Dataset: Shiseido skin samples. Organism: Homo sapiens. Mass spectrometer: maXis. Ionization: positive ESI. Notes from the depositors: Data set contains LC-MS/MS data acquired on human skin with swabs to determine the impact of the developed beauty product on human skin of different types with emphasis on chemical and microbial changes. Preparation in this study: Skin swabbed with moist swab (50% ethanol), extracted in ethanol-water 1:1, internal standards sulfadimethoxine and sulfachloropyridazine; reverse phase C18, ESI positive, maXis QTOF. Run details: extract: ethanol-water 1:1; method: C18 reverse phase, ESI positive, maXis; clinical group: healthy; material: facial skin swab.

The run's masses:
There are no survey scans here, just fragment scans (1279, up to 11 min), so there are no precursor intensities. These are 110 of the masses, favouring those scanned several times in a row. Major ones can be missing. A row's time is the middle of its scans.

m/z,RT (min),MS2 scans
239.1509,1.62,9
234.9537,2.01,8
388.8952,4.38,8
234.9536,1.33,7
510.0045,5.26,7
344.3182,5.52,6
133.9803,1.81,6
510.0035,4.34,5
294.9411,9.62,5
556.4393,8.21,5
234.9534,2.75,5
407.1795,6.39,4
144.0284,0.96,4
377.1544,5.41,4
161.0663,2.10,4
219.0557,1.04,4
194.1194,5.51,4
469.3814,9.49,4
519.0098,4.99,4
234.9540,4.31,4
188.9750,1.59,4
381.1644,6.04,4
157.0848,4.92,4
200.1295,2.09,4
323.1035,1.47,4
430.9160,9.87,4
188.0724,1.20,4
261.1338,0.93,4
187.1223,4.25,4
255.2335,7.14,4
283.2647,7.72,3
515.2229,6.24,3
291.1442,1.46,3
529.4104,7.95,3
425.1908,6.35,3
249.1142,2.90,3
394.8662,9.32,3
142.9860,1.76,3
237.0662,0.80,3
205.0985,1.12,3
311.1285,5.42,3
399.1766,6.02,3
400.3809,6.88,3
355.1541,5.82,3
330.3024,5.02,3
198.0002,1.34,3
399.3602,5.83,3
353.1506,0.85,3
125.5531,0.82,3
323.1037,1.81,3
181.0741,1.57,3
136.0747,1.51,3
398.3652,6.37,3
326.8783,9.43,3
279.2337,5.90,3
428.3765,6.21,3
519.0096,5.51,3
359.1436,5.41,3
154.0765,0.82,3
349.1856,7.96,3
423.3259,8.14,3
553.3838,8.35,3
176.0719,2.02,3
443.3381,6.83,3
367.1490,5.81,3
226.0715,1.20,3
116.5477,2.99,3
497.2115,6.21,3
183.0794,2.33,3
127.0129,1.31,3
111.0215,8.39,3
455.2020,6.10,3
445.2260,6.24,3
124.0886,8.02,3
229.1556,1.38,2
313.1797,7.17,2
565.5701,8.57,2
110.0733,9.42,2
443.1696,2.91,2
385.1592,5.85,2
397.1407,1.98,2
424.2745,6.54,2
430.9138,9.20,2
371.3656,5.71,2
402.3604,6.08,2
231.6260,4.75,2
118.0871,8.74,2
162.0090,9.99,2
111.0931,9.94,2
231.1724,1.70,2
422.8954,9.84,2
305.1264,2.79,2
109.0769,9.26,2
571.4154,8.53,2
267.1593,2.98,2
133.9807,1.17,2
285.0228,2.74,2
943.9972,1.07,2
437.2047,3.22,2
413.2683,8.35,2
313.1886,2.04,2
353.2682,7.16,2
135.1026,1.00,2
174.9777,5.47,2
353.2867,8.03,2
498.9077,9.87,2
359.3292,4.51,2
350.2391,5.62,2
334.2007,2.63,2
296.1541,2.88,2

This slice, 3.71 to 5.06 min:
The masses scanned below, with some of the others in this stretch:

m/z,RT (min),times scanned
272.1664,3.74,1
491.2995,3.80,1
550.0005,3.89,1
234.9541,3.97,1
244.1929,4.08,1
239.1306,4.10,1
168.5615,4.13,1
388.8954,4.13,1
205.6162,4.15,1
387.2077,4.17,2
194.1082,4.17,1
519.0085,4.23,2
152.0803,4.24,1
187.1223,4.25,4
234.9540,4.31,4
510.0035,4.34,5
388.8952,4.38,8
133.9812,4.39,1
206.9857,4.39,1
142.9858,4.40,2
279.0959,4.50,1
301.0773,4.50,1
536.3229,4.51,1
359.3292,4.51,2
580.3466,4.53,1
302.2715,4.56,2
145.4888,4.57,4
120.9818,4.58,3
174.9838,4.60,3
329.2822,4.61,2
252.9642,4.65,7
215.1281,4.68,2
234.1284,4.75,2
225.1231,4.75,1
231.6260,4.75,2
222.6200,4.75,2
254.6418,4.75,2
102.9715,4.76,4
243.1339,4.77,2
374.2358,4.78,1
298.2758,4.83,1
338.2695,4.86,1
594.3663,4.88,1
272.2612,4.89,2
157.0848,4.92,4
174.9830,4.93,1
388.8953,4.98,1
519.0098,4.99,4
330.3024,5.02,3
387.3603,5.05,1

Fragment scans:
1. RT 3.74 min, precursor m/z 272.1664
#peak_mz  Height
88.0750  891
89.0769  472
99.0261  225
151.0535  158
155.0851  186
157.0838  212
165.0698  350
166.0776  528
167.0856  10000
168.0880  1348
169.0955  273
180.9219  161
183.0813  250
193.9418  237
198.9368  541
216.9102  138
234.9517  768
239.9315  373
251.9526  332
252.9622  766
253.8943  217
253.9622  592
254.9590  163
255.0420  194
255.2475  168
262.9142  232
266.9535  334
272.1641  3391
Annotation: Best ion formula, uncertain: C17H22NO2+.
Peak assignments: m/z 88.0750 C4H10NO+; m/z 167.0856 C13H11+; m/z 272.1641 precursor

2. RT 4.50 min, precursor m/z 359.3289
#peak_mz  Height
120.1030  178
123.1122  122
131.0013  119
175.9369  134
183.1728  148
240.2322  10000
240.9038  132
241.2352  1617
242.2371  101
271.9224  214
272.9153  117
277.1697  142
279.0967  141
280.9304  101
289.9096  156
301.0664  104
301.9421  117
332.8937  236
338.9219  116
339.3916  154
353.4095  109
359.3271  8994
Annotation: Formula candidates: C20H43N2O3+ 0.11. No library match.

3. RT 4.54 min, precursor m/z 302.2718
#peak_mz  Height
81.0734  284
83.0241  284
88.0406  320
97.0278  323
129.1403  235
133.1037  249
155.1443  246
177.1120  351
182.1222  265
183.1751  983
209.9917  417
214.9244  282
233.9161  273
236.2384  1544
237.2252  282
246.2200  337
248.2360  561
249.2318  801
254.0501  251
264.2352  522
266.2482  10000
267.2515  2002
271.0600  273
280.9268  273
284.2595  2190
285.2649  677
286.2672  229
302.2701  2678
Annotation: A weak lead: SPB 17:1;O3, C17H35NO3, [M+H]+.
Peak assignments: m/z 183.1751 C12H23O+; m/z 236.2384 C16H30N+; m/z 248.2360 C17H30N+ loss of 3 H2O; m/z 266.2482 C17H32NO+ loss of 2 H2O; m/z 284.2595 C17H34NO2+ loss of H2O; m/z 302.2701 precursor

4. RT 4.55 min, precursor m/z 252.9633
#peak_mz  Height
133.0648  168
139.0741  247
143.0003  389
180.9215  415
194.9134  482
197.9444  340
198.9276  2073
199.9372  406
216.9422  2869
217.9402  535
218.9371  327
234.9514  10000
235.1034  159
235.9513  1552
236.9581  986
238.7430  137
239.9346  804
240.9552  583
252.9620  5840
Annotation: Reads as inorganic or metal-containing ion.

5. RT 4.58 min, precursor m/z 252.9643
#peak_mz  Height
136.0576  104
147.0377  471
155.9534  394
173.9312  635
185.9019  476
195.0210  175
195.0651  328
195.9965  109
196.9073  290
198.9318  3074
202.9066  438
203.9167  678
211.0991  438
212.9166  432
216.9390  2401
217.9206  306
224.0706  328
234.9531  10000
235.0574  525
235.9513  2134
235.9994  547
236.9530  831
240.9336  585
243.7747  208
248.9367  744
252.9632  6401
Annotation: Reads as inorganic or metal-containing ion.

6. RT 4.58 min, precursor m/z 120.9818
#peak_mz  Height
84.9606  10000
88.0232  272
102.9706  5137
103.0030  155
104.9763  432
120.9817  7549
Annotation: Reads as inorganic or metal-containing ion. A better scan would help confirm this.

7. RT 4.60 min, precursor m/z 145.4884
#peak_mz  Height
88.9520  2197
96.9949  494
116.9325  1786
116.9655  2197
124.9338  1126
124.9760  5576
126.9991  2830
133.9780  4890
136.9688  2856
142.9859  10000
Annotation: Reads as inorganic or metal-containing ion.

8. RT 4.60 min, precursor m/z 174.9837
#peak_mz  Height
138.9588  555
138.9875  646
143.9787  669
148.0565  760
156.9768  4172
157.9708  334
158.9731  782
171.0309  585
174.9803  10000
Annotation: Reads as inorganic or metal-containing ion. A better scan would help confirm this.

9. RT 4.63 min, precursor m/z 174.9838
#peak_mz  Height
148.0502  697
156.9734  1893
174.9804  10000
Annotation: Reads as inorganic or metal-containing ion. A better scan would help confirm this.

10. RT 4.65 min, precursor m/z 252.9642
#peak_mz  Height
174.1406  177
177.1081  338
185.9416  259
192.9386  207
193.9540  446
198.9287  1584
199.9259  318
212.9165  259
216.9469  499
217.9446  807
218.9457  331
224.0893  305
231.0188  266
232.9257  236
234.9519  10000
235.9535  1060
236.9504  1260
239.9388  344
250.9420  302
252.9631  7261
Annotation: Reads as inorganic or metal-containing ion.

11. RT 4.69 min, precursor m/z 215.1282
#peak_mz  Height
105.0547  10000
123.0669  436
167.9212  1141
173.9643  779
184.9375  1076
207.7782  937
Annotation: Formula candidates: C11H19O4+ 0.39. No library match.

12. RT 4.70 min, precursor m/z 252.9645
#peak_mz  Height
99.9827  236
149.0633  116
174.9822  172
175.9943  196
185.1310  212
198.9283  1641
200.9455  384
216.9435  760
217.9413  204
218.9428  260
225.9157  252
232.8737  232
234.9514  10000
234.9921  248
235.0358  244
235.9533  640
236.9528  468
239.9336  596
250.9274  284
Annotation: Reads as inorganic or metal-containing ion.

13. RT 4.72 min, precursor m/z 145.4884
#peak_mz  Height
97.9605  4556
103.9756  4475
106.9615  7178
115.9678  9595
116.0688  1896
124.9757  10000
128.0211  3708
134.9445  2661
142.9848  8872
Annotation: Reads as inorganic or metal-containing ion. A better scan would help confirm this.

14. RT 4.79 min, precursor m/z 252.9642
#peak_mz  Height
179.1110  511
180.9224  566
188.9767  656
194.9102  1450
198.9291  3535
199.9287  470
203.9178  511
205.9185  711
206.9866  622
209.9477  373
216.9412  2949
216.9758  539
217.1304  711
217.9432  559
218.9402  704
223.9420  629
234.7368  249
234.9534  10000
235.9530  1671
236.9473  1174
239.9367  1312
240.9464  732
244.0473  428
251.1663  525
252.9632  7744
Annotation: Reads as inorganic or metal-containing ion.

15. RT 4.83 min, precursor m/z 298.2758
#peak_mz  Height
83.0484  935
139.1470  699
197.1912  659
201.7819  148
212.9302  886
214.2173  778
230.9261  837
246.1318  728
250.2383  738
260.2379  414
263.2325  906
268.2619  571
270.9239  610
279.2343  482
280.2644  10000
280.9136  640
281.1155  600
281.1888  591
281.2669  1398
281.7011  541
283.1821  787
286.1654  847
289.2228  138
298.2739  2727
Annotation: C18H36NO2+; most likely C18H35NO2 as [M+H]+. No structure assigned.
Peak assignments: m/z 83.0484 C5H7O+; m/z 139.1470 C10H19+; m/z 197.1912 C13H25O+; m/z 214.2173 C13H28NO+ loss of C5H8O; m/z 268.2619 C17H34NO+ loss of CH2O; m/z 280.2644 C18H34NO+ loss of H2O; m/z 298.2739 precursor

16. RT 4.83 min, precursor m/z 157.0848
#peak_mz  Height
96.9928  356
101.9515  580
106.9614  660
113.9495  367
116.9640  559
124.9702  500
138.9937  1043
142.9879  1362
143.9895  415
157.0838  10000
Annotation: Reads as inorganic or metal-containing ion. A better scan would help confirm this.

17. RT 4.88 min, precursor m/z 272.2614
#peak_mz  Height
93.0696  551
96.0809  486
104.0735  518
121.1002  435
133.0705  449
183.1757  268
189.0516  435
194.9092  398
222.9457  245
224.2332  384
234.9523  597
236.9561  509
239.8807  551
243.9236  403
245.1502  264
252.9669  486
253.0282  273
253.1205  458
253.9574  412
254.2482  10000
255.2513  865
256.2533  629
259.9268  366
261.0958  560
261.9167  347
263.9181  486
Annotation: Composition C16H34NO2+; not identified further. A better scan would help confirm this.
Peak assignments: m/z 93.0696 C7H9+; m/z 96.0809 C6H10N+; m/z 121.1002 C9H13+; m/z 254.2482 C16H32NO+ loss of H2O

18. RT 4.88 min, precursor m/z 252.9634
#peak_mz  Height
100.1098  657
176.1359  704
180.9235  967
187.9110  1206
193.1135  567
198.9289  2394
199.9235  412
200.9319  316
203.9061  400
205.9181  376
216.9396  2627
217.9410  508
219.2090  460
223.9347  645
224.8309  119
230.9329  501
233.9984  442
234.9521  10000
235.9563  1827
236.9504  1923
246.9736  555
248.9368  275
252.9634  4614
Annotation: Reads as inorganic or metal-containing ion.

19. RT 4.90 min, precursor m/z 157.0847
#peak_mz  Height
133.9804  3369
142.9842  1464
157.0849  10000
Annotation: Reads as inorganic or metal-containing ion.

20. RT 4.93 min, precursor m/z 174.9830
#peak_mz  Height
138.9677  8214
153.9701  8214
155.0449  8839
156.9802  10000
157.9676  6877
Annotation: Reads as inorganic or metal-containing ion. A better scan would help confirm this.

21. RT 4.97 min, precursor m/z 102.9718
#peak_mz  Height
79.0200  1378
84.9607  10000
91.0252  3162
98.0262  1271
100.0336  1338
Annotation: Reads as inorganic or metal-containing ion. A better scan would help confirm this.

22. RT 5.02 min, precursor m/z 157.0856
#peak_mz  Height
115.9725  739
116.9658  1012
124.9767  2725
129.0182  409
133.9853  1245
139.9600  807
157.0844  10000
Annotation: Reads as inorganic or metal-containing ion. A better scan would help confirm this.

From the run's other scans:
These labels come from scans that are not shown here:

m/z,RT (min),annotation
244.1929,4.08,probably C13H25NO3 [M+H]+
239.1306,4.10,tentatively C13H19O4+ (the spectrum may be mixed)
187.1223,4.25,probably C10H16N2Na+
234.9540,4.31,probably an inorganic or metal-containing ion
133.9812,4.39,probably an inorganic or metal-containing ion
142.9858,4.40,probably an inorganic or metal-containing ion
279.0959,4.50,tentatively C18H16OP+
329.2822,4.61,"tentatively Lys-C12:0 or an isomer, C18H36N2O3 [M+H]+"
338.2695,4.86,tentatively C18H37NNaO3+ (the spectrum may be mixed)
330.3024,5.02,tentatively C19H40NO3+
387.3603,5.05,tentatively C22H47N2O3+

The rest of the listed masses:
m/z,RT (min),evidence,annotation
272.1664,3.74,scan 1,tentatively C17H22NO2+
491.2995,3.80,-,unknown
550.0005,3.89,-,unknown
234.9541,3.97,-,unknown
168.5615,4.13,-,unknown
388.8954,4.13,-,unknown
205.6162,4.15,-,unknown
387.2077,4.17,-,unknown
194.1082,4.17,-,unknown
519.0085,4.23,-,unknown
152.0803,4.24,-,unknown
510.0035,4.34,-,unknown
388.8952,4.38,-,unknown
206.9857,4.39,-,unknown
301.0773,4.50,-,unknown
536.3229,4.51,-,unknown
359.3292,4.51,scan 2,unknown
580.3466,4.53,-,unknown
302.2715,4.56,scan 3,"tentatively SPB 17:1;O3, C17H35NO3 [M+H]+"
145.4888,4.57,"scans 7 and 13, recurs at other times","probably an inorganic or metal-containing ion (perhaps background, or a peak's tail)"
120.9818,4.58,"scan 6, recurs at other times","probably an inorganic or metal-containing ion (perhaps background, or a peak's tail)"
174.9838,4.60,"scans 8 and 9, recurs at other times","probably an inorganic or metal-containing ion (perhaps background, or a peak's tail)"
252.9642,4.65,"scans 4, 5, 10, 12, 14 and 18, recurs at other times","probably an inorganic or metal-containing ion (perhaps background, or a peak's tail)"
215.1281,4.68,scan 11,unknown
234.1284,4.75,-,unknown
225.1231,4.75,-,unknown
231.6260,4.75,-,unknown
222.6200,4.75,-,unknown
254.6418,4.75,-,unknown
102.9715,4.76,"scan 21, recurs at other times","probably an inorganic or metal-containing ion (perhaps background, or a peak's tail)"
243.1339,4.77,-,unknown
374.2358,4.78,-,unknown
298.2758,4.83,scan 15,probably C18H35NO2 [M+H]+
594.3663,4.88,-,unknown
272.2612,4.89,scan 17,probably C16H34NO2+
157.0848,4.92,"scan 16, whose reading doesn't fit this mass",unknown
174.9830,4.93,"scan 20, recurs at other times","probably an inorganic or metal-containing ion (perhaps background, or a peak's tail)"
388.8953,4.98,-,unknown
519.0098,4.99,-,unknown